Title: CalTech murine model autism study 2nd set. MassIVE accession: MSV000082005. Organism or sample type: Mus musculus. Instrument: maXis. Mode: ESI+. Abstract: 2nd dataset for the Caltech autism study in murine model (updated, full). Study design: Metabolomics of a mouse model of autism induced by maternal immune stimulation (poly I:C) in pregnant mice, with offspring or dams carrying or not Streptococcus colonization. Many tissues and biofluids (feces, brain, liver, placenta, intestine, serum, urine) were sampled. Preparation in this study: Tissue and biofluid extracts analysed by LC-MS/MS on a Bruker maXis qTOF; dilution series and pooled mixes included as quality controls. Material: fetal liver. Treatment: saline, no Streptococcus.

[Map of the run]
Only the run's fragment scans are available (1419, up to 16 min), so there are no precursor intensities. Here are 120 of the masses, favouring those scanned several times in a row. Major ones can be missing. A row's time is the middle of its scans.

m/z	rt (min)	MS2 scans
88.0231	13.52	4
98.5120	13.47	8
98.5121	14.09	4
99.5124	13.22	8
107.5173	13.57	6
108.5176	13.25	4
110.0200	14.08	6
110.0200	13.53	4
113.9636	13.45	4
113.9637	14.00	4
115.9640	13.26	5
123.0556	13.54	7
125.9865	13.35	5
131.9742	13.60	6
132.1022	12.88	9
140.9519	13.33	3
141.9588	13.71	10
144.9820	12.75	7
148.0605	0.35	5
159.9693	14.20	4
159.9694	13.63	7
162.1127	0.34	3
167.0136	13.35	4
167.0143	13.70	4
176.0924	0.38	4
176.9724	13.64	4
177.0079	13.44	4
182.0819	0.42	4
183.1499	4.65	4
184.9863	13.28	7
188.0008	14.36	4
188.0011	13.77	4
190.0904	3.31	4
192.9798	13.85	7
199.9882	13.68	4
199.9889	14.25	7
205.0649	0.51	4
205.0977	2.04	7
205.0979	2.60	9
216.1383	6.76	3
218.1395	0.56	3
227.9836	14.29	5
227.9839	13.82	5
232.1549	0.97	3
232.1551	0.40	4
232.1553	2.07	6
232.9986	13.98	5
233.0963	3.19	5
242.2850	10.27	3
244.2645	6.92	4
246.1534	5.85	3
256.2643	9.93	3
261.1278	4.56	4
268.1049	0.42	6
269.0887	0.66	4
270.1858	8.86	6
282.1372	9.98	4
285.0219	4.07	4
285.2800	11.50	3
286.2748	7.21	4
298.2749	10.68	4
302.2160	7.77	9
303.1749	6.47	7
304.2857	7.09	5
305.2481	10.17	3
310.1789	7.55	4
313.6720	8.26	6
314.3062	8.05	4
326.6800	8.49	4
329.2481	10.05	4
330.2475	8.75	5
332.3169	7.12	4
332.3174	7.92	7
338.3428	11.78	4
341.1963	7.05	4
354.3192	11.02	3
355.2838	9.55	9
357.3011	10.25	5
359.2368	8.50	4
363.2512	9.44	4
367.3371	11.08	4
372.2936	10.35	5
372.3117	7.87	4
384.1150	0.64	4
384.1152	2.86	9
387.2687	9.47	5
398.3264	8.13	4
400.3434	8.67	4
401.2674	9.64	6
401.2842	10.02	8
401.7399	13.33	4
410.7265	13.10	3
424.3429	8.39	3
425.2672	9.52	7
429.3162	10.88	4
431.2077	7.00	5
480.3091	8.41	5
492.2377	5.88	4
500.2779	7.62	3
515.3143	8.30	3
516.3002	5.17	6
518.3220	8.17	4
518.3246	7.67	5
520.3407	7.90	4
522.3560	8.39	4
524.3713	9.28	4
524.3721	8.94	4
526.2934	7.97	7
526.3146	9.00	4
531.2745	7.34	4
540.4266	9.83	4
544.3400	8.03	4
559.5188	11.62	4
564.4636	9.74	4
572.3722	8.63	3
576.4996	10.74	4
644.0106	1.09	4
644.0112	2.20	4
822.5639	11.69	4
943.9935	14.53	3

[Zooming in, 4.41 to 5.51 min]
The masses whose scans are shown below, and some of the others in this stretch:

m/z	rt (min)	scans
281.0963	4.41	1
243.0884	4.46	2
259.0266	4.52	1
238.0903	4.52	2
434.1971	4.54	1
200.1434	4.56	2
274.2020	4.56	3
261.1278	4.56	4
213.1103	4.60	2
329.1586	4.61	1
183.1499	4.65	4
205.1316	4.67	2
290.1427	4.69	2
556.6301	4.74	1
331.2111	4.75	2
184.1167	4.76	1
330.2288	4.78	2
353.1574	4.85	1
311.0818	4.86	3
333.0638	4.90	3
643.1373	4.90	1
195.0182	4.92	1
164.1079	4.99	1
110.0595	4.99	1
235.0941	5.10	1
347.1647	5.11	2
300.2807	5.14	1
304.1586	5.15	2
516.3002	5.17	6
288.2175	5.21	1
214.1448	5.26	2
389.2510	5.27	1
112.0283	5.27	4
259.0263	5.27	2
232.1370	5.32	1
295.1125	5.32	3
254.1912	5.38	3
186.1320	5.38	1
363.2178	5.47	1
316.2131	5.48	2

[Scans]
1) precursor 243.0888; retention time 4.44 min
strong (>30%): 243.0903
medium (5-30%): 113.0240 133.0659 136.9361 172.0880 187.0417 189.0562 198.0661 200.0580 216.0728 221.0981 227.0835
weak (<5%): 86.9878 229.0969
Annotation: [M+H]+ of C12H10N4O2; best candidate, uncertain: lumichrome, Cc1cc2nc3[nH]c(=O)[nH]c(=O)c3nc2cc1C.

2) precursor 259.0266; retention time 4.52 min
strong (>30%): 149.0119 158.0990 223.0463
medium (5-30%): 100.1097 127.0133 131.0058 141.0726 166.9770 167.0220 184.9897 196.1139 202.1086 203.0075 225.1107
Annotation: Reads as iron adduct ion (FeC9H15O5+). A better scan would help confirm this.

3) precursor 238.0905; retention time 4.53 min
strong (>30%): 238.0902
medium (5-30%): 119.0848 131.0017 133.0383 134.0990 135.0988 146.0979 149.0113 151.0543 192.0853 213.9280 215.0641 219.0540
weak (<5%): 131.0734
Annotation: Ion formula probably C12H16NO2S+. A better scan would help confirm this.

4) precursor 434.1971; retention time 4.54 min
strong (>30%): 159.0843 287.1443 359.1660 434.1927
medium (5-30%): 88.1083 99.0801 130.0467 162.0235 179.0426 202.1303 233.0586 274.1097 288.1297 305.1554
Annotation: Likely formula C18H31N3O7S ([M+H]+, ion C18H32N3O7S+). A better scan would help confirm this.
Candidates for C18H31N3O7S [M+H]+, with the chance of each: CCCCCC(=O)CCSCC(NC(=O)CCC(N)C(=O)O)C(=O)NCC(=O)O (in silico) (0.14); something else (0.86)
Fragment ions: 434.1927 = C18H32N3O7S+ precursor; 359.1660 = C16H27N2O5S+; 305.1554 = C13H25N2O4S+; 288.1297 = C16H20N2OS+•; 287.1443 = C13H23N2O3S+; 159.0843 = C8H15OS+; 99.0801 = C6H11O+

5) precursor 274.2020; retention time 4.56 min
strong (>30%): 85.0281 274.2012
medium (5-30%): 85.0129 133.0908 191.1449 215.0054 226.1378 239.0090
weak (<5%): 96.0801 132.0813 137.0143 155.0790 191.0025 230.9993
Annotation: Ion formula probably C14H28NO4+.

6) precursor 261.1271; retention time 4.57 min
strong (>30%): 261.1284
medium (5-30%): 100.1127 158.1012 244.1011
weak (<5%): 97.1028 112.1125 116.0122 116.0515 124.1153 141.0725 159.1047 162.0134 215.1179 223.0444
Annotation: Likely formula C11H20N2O3S ([M+H]+, ion C11H21N2O3S+).
Fragment ions: 261.1284 = C11H21N2O3S+ precursor; 244.1011 = C11H18NO3S+; 158.1012 = C8H16NS+; 141.0725 = C8H13S+; 112.1125 = C7H14N+; 100.1127 = C6H14N+

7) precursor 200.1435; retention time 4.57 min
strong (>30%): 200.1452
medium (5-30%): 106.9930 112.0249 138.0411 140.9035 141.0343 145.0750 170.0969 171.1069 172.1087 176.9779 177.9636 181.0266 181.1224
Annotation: Ion formula probably C14H18N+.

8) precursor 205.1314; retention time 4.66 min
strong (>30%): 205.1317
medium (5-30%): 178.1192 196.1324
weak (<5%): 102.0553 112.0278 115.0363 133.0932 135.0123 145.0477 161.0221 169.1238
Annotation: Ion formula probably C10H18N2NaO+. A better scan would help confirm this.

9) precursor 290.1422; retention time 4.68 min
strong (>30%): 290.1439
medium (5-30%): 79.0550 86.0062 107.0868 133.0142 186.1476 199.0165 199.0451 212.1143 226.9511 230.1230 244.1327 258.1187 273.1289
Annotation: Ion formula probably C13H24NO4S+. A better scan would help confirm this.

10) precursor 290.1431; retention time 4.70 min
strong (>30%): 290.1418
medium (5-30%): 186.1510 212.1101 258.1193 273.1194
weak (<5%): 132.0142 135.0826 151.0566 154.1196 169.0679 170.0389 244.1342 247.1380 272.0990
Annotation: Ion formula probably C13H24NO4S+. A better scan would help confirm this.

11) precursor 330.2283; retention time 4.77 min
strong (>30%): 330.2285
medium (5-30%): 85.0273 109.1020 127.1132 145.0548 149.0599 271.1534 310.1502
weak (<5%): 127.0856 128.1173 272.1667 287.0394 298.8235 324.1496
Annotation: Ion formula probably C17H32NO5+.

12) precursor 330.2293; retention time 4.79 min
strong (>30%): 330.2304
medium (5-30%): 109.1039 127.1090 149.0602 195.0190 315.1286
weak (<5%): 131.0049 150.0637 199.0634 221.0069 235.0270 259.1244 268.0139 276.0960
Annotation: Ion formula probably C17H32NO5+. A better scan would help confirm this.

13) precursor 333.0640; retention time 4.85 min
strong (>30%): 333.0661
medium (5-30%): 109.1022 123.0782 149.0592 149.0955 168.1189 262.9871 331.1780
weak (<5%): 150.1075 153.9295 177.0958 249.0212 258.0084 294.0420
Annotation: The ion is C12H14N4NaO4S+. Another ion of the same compound would help confirm this.

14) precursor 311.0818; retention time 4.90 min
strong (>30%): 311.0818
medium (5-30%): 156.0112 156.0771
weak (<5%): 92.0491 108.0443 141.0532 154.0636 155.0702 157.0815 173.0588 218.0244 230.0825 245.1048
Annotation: [M+H]+, C12H14N4O4S, COc1cc(NS(=O)(=O)c2ccc(N)cc2)nc(OC)n1, Sulfadimethoxine [level 2] The isomer Sulfadoxine (COc1ncnc(NS(=O)(=O)c2ccc(N)cc2)c1OC) fits about as well.
Fragment ions: 311.0818 = C12H15N4O4S+ precursor; 245.1048 = C12H13N4O2+; 218.0244 = C6H8N3O4S+; 156.0771 = C6H10N3O2+; 156.0112 = C6H6NO2S+; 155.0702 = C8H11O3+; 108.0443 = C6H6NO+; 92.0491 = C6H6N+

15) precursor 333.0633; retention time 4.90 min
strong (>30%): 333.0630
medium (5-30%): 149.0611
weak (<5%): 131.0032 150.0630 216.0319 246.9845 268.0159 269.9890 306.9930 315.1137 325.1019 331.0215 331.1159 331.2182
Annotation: Appears at about the same time as scan 14, and together they fit one molecule, C12H14N4O4S, as [M+H]+ there and [M+Na]+ here. So this ion is probably C12H14N4NaO4S+.

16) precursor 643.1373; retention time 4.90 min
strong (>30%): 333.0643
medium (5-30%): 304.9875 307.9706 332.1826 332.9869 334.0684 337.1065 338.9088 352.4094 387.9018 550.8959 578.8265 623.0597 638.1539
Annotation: Elutes with scan 14, and together they fit one molecule, C12H14N4O4S, as [M+H]+ there and [2M+Na]+ here. [2M+Na]+ of C12H14N4O4S, probably Sulfadimethoxine, COc1cc(NS(=O)(=O)c2ccc(N)cc2)nc(OC)n1. Another ion of the same compound would help confirm this.

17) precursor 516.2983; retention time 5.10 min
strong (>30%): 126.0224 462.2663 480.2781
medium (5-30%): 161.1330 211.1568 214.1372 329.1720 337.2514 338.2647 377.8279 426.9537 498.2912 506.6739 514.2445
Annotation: [M+H]+ of C26H45NO7S; probably taurohyocholic acid, CC(CCC(=O)NCCS(=O)(=O)O)C1CCC2C3C(O)C(O)C4CC(O)CCC4(C)C3CCC12C or a near isomer. Likely class: Steroids and steroid derivatives.
Candidates for C26H45NO7S [M+H]+, with the chance of each: taurohyocholic acid, CC(CCC(=O)NCCS(=O)(=O)O)C1CCC2C3C(O)C(O)C4CC(O)CCC4(C)C3CCC12C (0.16); CC(CCC(=O)NCCS(=O)(=O)O)C1CCC2C3(O)CCC4CC(O)CCC4(C)C3CC(O)C12C (0.07); something else (0.77)
Fragment ions: 498.2912 = C26H44NO6S+; 480.2781 = C26H42NO5S+; 462.2663 = C26H40NO4S+; 337.2514 = C24H33O+; 214.1372 = C15H18O+•; 161.1330 = C12H17+; 126.0224 = C2H8NO3S+

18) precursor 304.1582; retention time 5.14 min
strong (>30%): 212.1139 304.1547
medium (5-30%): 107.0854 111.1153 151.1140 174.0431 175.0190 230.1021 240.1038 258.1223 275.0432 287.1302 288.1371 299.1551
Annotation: Precursor loses NH3 to 287.1302. By mass alone: 107.0854 C8H11+. Formula: undetermined. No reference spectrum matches.

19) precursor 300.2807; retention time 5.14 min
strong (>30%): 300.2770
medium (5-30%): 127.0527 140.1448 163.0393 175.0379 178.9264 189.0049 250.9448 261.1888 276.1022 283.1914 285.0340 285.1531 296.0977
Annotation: Formula: undetermined. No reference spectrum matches.

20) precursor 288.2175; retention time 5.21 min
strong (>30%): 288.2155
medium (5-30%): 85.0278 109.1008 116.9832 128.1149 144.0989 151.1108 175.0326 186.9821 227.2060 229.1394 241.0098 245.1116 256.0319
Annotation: The ion is C15H30NO4+.

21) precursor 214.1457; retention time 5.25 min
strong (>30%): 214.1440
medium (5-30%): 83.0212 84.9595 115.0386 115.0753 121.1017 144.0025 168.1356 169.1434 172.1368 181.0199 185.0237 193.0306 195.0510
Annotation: The ion is C11H20NO3+. A better scan would help confirm this.

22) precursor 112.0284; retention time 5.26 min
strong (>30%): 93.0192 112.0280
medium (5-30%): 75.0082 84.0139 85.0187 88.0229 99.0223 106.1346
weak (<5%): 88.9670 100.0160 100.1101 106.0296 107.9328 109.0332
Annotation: Precursor loses HCN to 85.0187. Formula: undetermined. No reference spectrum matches.

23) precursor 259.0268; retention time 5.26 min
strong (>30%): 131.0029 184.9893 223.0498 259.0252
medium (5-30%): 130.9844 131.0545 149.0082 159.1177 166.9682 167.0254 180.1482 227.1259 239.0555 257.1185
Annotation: Reads as iron adduct ion (FeC9H15O5+). A better scan would help confirm this.

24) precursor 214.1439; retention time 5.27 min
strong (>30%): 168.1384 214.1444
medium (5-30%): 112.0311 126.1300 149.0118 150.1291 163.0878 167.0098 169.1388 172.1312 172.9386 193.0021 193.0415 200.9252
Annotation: Likely formula C11H19NO3 ([M+H]+, ion C11H20NO3+).

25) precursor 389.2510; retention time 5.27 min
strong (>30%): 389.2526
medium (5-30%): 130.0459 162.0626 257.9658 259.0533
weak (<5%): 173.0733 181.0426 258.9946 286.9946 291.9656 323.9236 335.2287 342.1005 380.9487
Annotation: Formula: undetermined. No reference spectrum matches.

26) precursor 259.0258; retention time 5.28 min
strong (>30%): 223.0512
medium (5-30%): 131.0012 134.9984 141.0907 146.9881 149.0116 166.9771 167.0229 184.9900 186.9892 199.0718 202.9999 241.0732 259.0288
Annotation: Reads as iron adduct ion (FeC9H15O5+).

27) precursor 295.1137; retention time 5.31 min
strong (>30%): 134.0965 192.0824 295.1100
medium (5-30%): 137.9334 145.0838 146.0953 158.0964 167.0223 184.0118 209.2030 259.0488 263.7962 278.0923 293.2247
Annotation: Formula: undetermined. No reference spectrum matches.

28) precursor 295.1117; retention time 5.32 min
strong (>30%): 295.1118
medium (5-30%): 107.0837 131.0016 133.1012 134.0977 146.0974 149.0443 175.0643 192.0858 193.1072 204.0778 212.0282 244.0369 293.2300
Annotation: By mass alone: 146.0974 C10H12N+, 134.0977 C9H12N+, 133.1012 C10H13+. Formula: undetermined. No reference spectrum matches.

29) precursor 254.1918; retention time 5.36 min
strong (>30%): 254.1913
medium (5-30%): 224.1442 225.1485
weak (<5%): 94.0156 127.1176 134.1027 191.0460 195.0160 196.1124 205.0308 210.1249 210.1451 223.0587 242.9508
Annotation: Ion formula probably C18H24N+. A better scan would help confirm this.
Fragment ions: 254.1913 = C18H24N+ precursor; 224.1442 = C16H18N+; 196.1124 = C14H14N+

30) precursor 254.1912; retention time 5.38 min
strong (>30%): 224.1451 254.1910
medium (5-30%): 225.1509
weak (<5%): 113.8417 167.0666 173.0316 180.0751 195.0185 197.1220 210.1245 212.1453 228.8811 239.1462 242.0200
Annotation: Ion formula probably C18H24N+. A better scan would help confirm this.
Fragment ions: 254.1910 = C18H24N+ precursor; 224.1451 = C16H18N+; 212.1453 = C15H18N+

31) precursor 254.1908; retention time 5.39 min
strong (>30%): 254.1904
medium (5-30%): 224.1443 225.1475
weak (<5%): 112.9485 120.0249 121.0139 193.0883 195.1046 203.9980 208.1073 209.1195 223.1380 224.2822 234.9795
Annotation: Ion formula probably C18H24N+.

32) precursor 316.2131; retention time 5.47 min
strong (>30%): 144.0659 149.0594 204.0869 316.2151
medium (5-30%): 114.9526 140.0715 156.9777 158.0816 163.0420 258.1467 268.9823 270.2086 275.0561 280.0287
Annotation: Likely formula C16H29NO5 ([M+H]+, ion C16H30NO5+).
Fragment ions: 316.2151 = C16H30NO5+ precursor; 270.2086 = C15H28NO3+; 204.0869 = C8H14NO5+; 158.0816 = C7H12NO3+; 149.0594 = C9H9O2+; 144.0659 = C6H10NO3+; 140.0715 = C7H10NO2+

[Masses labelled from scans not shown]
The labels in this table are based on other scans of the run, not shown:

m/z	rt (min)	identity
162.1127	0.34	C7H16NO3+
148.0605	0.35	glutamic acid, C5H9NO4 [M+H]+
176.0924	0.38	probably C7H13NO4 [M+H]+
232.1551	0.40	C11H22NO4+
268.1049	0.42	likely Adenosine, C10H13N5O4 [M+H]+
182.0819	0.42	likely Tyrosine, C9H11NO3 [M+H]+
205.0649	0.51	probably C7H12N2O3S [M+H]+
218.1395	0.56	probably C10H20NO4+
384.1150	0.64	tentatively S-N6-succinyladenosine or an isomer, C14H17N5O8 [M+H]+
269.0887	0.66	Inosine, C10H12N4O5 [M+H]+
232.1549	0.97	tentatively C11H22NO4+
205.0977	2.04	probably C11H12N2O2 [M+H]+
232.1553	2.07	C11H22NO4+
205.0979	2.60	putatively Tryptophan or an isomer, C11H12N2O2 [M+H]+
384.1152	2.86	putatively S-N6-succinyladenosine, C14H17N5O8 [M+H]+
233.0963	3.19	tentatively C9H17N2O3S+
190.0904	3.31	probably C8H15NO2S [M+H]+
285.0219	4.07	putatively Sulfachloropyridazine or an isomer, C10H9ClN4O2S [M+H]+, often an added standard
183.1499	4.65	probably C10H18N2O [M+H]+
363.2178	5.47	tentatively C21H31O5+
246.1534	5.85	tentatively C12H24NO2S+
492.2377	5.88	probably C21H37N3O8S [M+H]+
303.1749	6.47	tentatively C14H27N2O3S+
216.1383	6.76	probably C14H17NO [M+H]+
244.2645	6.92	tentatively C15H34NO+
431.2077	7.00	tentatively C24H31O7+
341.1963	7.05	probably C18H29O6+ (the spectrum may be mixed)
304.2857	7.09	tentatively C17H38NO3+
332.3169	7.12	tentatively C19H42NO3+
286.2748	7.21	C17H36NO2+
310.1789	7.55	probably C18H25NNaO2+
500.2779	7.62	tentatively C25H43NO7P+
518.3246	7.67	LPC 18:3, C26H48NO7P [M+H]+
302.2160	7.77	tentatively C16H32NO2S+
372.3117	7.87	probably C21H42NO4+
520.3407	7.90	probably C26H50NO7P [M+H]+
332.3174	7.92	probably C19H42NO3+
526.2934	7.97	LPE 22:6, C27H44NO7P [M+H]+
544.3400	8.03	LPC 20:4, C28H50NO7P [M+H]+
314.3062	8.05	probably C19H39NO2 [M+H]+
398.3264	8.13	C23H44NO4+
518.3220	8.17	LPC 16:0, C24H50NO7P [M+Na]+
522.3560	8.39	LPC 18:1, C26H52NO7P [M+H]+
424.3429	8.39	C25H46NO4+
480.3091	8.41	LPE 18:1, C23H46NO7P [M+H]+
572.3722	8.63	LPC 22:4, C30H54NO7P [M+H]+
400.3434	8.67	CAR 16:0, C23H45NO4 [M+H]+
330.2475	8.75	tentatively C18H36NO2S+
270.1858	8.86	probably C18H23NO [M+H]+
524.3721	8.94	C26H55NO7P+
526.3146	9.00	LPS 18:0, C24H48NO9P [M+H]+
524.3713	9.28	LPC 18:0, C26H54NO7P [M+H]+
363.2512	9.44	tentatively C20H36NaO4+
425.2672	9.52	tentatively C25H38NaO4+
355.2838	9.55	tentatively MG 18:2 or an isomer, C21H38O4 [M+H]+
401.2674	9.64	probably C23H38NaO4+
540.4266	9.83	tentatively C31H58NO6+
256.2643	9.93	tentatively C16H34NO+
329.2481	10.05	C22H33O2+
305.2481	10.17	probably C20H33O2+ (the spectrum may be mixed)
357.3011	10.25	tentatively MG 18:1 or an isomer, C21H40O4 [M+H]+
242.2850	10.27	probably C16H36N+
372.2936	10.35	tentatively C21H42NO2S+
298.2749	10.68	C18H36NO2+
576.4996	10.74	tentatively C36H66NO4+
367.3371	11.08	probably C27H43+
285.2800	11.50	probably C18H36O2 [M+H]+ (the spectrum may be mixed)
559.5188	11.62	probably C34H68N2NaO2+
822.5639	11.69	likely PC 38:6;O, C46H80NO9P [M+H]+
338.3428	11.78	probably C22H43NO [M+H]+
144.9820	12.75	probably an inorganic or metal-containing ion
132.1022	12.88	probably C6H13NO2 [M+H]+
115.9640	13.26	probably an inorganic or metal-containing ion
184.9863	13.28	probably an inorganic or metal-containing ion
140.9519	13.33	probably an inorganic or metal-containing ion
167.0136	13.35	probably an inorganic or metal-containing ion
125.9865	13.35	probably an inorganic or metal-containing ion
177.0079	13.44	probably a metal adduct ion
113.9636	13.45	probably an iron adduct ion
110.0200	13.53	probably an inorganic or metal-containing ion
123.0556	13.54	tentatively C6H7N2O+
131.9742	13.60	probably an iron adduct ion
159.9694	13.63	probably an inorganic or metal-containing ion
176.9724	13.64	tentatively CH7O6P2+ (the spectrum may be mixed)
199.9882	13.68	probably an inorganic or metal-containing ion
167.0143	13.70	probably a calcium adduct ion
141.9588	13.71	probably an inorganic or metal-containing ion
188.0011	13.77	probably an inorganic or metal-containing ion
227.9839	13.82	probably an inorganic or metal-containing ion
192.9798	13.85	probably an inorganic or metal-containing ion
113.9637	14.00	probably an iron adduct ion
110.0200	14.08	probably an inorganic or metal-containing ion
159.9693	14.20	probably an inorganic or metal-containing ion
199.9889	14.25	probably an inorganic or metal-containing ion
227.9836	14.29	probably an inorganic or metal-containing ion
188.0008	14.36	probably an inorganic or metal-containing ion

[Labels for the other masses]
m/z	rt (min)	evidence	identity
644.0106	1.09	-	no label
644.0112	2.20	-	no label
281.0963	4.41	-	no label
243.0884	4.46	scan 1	tentatively lumichrome, C12H10N4O2 [M+H]+
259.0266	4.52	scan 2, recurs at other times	probably an iron adduct ion (perhaps background, or a peak's tail)
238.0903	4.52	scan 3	tentatively C12H16NO2S+
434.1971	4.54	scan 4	probably C18H31N3O7S [M+H]+
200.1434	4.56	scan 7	tentatively C14H18N+
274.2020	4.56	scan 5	tentatively C14H28NO4+
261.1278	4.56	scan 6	probably C11H20N2O3S [M+H]+
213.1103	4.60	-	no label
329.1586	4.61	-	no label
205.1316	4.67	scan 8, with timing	probably [M+Na]+ of the molecule that gives 183.1499 (C10H18N2O)
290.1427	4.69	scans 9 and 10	tentatively C13H24NO4S+
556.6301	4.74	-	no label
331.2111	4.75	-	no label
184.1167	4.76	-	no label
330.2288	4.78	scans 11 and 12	tentatively C17H32NO5+
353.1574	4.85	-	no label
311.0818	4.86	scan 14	putatively Sulfadimethoxine or an isomer, C12H14N4O4S [M+H]+, often an added standard
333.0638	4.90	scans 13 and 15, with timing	probably [M+Na]+ of the molecule that gives 311.0818 (putatively Sulfadimethoxine or an isomer), often an added standard
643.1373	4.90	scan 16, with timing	probably [2M+Na]+ of the molecule that gives 311.0818 (putatively Sulfadimethoxine or an isomer), often an added standard
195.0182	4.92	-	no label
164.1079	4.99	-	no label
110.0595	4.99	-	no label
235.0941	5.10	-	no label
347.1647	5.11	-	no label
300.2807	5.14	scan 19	no label
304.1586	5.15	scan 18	no label
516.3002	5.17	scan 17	likely taurohyocholic acid or an isomer, C26H45NO7S [M+H]+
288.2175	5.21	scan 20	probably C15H30NO4+
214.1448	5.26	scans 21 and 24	probably C11H19NO3 [M+H]+
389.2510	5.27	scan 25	no label
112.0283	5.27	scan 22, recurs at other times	no label (perhaps background, or a peak's tail)
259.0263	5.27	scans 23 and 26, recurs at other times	probably an iron adduct ion (perhaps background, or a peak's tail)
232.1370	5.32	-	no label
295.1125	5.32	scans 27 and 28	no label
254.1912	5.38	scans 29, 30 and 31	tentatively C18H24N+
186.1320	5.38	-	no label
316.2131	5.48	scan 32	probably C16H29NO5 [M+H]+
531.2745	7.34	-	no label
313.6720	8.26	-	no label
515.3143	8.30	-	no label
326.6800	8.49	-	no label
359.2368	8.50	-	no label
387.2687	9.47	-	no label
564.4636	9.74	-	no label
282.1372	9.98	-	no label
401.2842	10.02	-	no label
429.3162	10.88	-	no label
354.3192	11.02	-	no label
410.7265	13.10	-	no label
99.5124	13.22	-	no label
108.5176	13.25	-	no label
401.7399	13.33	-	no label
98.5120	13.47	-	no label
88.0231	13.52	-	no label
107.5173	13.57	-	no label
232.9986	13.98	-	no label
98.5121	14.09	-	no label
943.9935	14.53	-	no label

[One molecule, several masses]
- At 4.65 min, 2 masses probably come from one molecule, C10H18N2O: 183.1499 [M+H]+ and 205.1316 [M+Na]+.
- At 4.86 min, 3 masses probably come from one molecule, putatively Sulfadimethoxine or an isomer (C12H14N4O4S), often an added standard: 311.0818 [M+H]+, 333.0638 [M+Na]+ and 643.1373 [2M+Na]+.